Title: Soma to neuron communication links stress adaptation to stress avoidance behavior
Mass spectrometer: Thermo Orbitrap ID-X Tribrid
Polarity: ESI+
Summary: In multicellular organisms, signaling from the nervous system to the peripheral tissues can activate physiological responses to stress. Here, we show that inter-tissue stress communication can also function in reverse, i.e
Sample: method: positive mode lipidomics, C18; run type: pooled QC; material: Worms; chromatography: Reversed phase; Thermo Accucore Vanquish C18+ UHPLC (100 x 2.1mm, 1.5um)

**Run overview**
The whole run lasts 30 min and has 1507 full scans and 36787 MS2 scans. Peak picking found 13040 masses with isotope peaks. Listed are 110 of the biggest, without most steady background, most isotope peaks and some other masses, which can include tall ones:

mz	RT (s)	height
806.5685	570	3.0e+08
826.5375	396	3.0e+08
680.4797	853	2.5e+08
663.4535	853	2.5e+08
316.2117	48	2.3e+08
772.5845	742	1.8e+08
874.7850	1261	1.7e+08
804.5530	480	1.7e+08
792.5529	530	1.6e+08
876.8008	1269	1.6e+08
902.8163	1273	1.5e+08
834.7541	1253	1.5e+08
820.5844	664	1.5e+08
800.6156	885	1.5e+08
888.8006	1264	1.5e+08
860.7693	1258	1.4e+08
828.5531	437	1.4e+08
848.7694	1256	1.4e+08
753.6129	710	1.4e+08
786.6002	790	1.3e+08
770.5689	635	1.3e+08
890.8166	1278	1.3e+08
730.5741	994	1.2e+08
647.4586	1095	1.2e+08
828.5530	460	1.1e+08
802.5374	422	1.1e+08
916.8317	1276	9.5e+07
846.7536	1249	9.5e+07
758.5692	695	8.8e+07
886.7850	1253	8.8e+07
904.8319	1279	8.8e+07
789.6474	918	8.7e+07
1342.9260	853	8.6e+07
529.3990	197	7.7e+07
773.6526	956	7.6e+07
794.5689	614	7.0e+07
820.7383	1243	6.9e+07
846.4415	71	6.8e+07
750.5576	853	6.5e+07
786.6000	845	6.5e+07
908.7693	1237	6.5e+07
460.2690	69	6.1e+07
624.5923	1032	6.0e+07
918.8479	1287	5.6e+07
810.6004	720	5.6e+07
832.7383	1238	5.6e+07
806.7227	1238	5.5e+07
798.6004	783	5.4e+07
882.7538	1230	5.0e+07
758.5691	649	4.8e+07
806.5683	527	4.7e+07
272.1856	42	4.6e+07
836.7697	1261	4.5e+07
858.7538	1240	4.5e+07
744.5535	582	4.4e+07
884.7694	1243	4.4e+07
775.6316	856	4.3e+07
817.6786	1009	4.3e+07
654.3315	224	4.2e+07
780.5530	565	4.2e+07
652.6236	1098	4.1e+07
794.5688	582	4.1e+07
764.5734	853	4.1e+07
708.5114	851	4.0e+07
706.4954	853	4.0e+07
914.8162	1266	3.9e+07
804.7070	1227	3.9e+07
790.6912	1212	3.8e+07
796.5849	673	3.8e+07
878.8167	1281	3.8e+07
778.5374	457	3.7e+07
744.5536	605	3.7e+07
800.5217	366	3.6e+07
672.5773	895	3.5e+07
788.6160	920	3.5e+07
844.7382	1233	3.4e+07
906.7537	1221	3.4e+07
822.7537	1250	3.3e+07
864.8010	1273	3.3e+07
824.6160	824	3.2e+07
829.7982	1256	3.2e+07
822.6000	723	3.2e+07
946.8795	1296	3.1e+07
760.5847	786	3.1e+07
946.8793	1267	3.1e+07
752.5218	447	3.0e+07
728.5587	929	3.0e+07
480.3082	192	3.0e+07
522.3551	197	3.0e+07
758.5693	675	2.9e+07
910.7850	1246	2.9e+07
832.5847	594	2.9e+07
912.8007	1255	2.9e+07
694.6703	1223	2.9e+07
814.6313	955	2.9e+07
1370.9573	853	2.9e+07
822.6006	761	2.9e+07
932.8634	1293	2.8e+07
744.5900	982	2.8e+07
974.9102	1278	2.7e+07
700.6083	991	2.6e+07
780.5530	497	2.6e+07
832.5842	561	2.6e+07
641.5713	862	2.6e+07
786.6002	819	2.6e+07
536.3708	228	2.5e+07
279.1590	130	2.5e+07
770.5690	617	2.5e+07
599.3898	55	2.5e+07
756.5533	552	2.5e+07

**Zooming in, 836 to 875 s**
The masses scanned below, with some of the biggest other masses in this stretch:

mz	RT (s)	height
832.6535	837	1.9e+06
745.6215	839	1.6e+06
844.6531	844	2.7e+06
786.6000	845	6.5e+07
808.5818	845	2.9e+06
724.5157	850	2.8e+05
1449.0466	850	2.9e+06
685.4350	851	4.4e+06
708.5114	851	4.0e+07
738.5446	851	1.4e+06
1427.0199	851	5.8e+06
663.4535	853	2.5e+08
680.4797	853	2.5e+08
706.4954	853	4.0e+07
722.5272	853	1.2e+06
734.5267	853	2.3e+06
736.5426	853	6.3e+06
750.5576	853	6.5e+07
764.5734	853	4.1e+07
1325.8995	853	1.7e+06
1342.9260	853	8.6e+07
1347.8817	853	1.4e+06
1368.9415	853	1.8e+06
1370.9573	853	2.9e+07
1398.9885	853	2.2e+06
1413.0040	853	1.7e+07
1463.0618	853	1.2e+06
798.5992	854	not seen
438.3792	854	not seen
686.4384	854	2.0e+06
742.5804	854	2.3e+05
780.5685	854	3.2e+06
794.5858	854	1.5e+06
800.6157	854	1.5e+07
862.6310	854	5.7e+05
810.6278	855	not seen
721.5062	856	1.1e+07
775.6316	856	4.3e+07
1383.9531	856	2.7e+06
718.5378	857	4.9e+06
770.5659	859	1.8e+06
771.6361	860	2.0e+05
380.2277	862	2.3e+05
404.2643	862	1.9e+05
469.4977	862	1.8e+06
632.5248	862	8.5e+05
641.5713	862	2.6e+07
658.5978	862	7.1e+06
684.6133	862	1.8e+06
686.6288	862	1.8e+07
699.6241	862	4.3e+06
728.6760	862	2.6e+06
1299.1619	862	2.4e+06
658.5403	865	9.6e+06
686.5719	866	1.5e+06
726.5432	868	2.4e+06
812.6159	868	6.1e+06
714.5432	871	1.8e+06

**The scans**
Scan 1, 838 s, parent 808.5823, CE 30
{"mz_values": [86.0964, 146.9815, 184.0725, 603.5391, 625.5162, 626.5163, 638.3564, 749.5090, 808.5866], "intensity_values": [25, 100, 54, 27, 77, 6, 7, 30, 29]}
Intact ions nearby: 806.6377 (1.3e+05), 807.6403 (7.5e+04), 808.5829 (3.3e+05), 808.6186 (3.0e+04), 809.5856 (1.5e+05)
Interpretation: C44H84NNaO8P+; most likely C44H84NO8P as [M+Na]+. No structure assigned. Confidence 0.71. Class: Glycerophospholipids.
Peaks:
  86.0964 C5H12N+
  146.9815 C2H5NaO4P+
  749.5090 C41H75NaO8P+ (C3H9N lost)
  808.5866 precursor

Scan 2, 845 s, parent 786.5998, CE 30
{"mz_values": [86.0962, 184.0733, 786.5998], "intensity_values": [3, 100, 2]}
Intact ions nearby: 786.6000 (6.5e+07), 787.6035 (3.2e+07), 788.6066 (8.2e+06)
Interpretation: The ion is C44H85NO8P+. Confidence 1.00. Class: Glycerophospholipids.
Peaks:
  184.0733 C5H15NO4P+
  786.5998 precursor

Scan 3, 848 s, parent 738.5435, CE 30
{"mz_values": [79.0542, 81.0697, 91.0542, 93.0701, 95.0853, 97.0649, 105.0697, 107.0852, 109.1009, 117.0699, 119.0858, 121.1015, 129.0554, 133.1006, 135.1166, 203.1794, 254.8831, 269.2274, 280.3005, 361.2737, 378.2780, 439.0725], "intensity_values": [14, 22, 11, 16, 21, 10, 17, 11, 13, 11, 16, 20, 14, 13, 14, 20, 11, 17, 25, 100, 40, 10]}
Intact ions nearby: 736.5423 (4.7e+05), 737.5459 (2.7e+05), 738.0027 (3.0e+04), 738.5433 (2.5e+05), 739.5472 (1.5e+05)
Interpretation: The ion is C42H77NO7P+. Confidence 1.00. Class: Glycerophospholipids.
Peaks:
  79.0542 C6H7+
  81.0697 C6H9+
  91.0542 C7H7+
  93.0701 C7H9+
  95.0853 C7H11+
  97.0649 C6H9O+
  105.0697 C8H9+
  107.0852 C8H11+
  109.1009 C8H13+
  117.0699 C9H9+
  119.0858 C9H11+
  121.1015 C9H13+
  133.1006 C10H13+
  135.1166 C10H15+
  203.1794 C15H23+
  361.2737 C23H37O3+
  378.2780 C26H36NO+

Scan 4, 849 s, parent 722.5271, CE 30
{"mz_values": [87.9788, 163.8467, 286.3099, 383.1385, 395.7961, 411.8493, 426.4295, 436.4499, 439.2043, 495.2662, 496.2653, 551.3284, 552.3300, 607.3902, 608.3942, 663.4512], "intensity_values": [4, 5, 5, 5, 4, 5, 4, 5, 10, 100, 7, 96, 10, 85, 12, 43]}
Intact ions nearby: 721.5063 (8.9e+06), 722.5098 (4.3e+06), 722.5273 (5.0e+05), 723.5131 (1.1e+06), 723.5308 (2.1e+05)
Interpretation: Losses from the precursor: C3H9N to 663.4512. Ranked ion formulas (unconfirmed): C45H73NO4P+, score 0.27; C46H73ClNO3+, score 0.09. The spectrum may be mixed.

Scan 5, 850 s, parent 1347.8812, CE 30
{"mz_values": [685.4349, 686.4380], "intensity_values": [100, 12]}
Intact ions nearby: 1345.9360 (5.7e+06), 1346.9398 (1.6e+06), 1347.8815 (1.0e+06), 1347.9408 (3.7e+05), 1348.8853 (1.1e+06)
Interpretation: Best ion formula, uncertain: C84H126NaO8P2+. This ion alone may not settle the call. Some main peaks are unassigned, so the spectrum may be mixed.

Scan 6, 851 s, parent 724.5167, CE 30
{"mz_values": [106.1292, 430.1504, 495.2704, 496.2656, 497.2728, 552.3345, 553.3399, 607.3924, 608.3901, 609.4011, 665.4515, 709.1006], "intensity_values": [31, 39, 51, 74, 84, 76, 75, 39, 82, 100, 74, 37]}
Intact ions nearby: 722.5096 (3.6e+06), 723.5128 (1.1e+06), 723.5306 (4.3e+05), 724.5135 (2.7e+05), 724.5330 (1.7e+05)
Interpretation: Best ion formula, uncertain: C35H75NNaO12+. This ion alone may not settle the call. Some main peaks are unassigned, so the spectrum may be mixed.

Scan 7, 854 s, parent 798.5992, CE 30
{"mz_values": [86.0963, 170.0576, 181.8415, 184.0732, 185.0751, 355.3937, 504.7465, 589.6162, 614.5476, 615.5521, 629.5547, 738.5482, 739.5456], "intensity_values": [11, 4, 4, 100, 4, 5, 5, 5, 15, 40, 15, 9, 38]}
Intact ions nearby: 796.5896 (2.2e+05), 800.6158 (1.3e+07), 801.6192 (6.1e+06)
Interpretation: Best ion formula, uncertain: C45H85NO8P+. Confidence 0.82. Class: Glycerophospholipids.
Peaks:
  86.0963 C5H12N+
  170.0576 C4H13NO4P+
  184.0732 C5H15NO4P+
  355.3937 C24H51O+

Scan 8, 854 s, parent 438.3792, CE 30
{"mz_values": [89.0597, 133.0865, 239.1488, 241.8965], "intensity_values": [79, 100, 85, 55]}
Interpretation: Best ion formula, uncertain: C23H52NO6+. A better scan would help confirm this. Confidence 0.88.
Peaks:
  239.1488 C10H23O6+

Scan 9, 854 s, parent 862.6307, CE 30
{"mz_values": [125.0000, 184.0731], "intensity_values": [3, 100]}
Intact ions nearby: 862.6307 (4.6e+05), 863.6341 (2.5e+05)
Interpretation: PC 42:6, C50H88NO8P, [M+H]+; phosphatidylcholine by its class-specific fragments.
Peaks:
  184.0731 C5H15NO4P+

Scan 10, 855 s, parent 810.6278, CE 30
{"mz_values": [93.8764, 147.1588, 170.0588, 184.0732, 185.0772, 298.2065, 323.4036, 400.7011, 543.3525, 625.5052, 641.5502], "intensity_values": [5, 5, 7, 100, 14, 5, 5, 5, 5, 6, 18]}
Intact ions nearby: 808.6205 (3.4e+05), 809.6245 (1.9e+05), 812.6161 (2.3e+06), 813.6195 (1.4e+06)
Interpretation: Best ion formula, uncertain: C47H87NO7P+.

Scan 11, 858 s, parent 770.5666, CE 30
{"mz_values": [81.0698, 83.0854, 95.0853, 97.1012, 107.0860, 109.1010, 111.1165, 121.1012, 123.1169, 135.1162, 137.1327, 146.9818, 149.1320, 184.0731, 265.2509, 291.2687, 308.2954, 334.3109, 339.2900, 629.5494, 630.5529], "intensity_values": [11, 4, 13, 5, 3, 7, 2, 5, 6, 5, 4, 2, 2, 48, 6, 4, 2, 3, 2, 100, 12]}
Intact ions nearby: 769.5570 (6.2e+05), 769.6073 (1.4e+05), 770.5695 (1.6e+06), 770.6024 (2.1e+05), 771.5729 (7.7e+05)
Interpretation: The ion is C43H81NO8P+. Confidence 1.00. Class: Glycerophospholipids.
Peaks:
  81.0698 C6H9+
  95.0853 C7H11+
  97.1012 C7H13+
  109.1010 C8H13+
  121.1012 C9H13+
  123.1169 C9H15+
  135.1162 C10H15+
  184.0731 C5H15NO4P+
  629.5494 C41H73O4+

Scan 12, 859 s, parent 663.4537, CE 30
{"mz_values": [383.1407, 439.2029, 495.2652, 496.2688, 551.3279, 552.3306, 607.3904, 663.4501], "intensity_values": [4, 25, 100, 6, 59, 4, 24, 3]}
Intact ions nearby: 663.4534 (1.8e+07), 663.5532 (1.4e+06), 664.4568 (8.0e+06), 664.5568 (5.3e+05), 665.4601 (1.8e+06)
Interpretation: Level 2: Tris(2,4-di-tert-butylphenyl)phosphate | C42H63O4P | [M+H]+ | CC(C)(C)c1ccc(OP(=O)(Oc2ccc(C(C)(C)C)cc2C(C)(C)C)Oc2ccc(C(C)(C)C)cc2C(C)(C)C)c(C(C)(C)C)c1. Class: Organic acids and derivatives > Organic phosphoric acids and derivatives.
Peaks:
  383.1407 C22H24O4P+
  439.2029 C26H32O4P+
  495.2652 C30H40O4P+
  551.3279 C34H48O4P+
  607.3904 C38H56O4P+ (C4H8 lost)
  663.4501 precursor

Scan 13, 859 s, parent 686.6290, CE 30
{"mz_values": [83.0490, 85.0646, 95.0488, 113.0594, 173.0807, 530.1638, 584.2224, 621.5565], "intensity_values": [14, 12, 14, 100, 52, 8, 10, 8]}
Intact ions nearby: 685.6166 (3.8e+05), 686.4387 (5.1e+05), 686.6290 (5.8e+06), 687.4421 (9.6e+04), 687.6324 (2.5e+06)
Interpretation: Formula only (level 4): C41H80O6, [M+NH4]+.
Peaks:
  83.0490 C5H7O+
  85.0646 C5H9O+
  95.0488 C6H7O+
  113.0594 C6H9O2+
  173.0807 C8H13O4+

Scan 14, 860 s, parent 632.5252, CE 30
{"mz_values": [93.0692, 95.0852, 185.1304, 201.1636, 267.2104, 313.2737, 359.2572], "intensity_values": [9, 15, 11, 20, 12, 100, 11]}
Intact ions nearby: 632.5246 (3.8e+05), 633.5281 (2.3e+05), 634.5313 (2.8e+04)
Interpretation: C39H70NO5+; most likely C39H66O5 as [M+NH4]+. No structure assigned. Confidence 0.98. Class: Glycerolipids.
Peaks:
  93.0692 C7H9+
  95.0852 C7H11+
  201.1636 C15H21+
  267.2104 C20H27+
  313.2737 C19H37O3+
  359.2572 C23H35O3+

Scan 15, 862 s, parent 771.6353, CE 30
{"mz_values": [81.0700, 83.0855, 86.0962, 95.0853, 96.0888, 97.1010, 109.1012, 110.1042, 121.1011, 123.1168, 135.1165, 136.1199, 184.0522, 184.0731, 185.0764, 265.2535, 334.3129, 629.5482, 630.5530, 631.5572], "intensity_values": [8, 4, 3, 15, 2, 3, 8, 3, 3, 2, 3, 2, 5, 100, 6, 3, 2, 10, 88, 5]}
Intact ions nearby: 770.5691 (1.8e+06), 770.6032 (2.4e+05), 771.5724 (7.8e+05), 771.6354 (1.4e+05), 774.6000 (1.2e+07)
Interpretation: Small ions: 109.1012 C8H13+, 95.0853 C7H11+, 81.0700 C6H9+. The spectrum may be mixed.

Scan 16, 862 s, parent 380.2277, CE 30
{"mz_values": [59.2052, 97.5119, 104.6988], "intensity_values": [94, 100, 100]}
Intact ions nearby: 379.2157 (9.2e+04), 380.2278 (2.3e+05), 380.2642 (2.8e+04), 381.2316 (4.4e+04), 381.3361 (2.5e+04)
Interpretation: Best ion formula, uncertain: C17H34NO8+. This ion alone may not settle the call. Some main peaks are unassigned, so the spectrum may be mixed.

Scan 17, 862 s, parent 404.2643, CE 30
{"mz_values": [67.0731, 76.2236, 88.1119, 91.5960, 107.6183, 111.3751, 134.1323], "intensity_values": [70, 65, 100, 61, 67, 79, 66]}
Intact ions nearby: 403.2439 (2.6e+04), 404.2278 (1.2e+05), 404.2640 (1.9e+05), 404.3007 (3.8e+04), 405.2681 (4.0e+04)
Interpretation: Best ion formula, uncertain: C20H38NO7+. A better scan would help confirm this. Some main peaks are unassigned, so the spectrum may be mixed.

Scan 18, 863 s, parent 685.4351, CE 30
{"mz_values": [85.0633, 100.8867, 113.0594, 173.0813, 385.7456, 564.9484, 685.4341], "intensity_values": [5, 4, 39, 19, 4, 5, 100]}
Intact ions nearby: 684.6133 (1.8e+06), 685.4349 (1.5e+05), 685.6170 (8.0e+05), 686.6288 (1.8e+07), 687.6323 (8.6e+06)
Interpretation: Appears at about the same time as scan 12, and the two masses fit one molecule, C42H63O4P, as [M+H]+ there and [M+Na]+ here. That would make the ion C42H63NaO4P+.

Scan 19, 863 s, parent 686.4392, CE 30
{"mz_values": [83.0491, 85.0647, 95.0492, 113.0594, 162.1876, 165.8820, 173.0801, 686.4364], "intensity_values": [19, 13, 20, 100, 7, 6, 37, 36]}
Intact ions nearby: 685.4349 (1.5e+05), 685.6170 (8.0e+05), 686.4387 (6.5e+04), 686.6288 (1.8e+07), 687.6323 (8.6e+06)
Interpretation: Small ions: 113.0594 C6H9O2+, 95.0492 C6H7O+, 85.0647 C5H9O+, 83.0491 C5H7O+. The spectrum may be mixed.

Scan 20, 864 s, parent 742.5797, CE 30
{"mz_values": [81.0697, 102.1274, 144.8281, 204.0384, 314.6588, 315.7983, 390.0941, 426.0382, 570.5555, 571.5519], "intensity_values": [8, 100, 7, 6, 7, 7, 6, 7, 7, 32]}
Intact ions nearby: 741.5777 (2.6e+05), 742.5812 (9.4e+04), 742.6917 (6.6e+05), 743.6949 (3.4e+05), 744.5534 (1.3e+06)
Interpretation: Small ions: 102.1274 C6H16N+, 81.0697 C6H9+. The spectrum may be mixed.

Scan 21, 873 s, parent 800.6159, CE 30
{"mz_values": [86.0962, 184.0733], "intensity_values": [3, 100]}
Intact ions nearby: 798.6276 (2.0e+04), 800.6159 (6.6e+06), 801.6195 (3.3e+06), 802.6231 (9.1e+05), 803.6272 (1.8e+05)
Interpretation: C45H87NO8P+; most likely C45H86NO8P as [M+H]+. No structure assigned. Confidence 0.98. Class: Glycerophospholipids.
Peaks:
  184.0733 C5H15NO4P+

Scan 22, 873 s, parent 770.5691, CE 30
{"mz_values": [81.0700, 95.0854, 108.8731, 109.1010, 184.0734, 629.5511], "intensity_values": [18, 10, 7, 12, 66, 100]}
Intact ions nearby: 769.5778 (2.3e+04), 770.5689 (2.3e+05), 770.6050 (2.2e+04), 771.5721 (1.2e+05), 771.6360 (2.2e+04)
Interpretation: The ion is C43H81NO8P+. Confidence 1.00. Class: Glycerophospholipids.
Peaks:
  81.0700 C6H9+
  95.0854 C7H11+
  109.1010 C8H13+
  184.0734 C5H15NO4P+

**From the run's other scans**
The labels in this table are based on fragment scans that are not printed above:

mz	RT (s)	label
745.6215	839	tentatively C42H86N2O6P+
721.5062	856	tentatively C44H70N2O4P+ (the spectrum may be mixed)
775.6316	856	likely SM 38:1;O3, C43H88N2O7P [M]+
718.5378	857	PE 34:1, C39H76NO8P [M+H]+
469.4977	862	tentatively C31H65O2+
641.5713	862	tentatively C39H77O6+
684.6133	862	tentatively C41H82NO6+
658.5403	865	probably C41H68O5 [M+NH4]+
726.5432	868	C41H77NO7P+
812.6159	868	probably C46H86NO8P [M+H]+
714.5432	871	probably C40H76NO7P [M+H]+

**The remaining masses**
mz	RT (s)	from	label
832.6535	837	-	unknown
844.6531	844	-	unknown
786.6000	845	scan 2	C44H85NO8P+
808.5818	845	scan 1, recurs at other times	probably C44H84NO8P [M+Na]+ (perhaps background, or a peak's tail)
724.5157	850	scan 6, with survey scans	probably an isotope peak of 721.5062, and not the ion that its scan alone suggests
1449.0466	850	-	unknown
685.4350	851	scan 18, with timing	probably [M+Na]+ of the molecule that gives 663.4535 (putatively Tris(2,4-di-tert-butylphenyl)phosphate), usually a lab contaminant
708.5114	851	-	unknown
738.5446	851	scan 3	C42H77NO7P+
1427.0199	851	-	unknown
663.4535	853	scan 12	putatively Tris(2,4-di-tert-butylphenyl)phosphate, C42H63O4P [M+H]+, usually a lab contaminant
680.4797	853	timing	probably [M+NH4]+ of the molecule that gives 663.4535 (putatively Tris(2,4-di-tert-butylphenyl)phosphate), usually a lab contaminant
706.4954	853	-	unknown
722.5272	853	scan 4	unknown
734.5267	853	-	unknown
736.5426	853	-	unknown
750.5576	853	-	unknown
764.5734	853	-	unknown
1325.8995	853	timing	probably [2M+H]+ of the molecule that gives 663.4535 (putatively Tris(2,4-di-tert-butylphenyl)phosphate), usually a lab contaminant
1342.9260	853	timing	probably [2M+NH4]+ of the molecule that gives 663.4535 (putatively Tris(2,4-di-tert-butylphenyl)phosphate), usually a lab contaminant
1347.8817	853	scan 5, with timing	probably [2M+Na]+ of the molecule that gives 663.4535 (putatively Tris(2,4-di-tert-butylphenyl)phosphate), usually a lab contaminant
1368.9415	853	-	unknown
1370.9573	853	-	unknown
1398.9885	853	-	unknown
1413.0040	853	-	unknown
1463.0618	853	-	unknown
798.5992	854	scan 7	tentatively C45H85NO8P+ (not in the survey scan, so doubtful)
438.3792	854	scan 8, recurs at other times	tentatively C23H52NO6+ (not in the survey scan, so doubtful) (perhaps background, or a peak's tail)
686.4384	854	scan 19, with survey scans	probably an isotope peak of 685.4350
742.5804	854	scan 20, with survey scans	probably an isotope peak of 741.5772
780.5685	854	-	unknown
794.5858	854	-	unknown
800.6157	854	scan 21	probably C45H86NO8P [M+H]+
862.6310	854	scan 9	PC 42:6, C50H88NO8P [M+H]+
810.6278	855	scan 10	perhaps an isotope peak of C47H87NO7P+ (not in the survey scan, so doubtful)
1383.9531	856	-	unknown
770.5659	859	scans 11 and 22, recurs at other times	C43H81NO8P+ (perhaps background, or a peak's tail)
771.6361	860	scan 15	unknown
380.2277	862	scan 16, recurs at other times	tentatively C17H34NO8+ (the spectrum may be mixed) (perhaps background, or a peak's tail)
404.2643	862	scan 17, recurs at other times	tentatively C20H38NO7+ (the spectrum may be mixed) (perhaps background, or a peak's tail)
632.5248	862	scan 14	probably C39H66O5 [M+NH4]+
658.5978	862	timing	probably [M+NH4]+ of the molecule that gives 641.5713 (tentatively C39H76O6)
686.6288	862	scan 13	probably C41H80O6 [M+NH4]+
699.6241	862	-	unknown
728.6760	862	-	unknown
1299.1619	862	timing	probably [2M+NH4]+ of the molecule that gives 641.5713 (tentatively C39H76O6)
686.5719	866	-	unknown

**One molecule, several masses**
- At 853 s, 6 masses probably come from one molecule, putatively Tris(2,4-di-tert-butylphenyl)phosphate (C42H63O4P), usually a lab contaminant: 663.4535 [M+H]+, 685.4350 [M+Na]+, 680.4797 [M+NH4]+, 1325.8995 [2M+H]+, 1347.8817 [2M+Na]+ and 1342.9260 [2M+NH4]+.
- At 862 s, 3 masses probably come from one molecule, C39H76O6: 641.5713 [M+H]+, 658.5978 [M+NH4]+ and 1299.1619 [2M+NH4]+.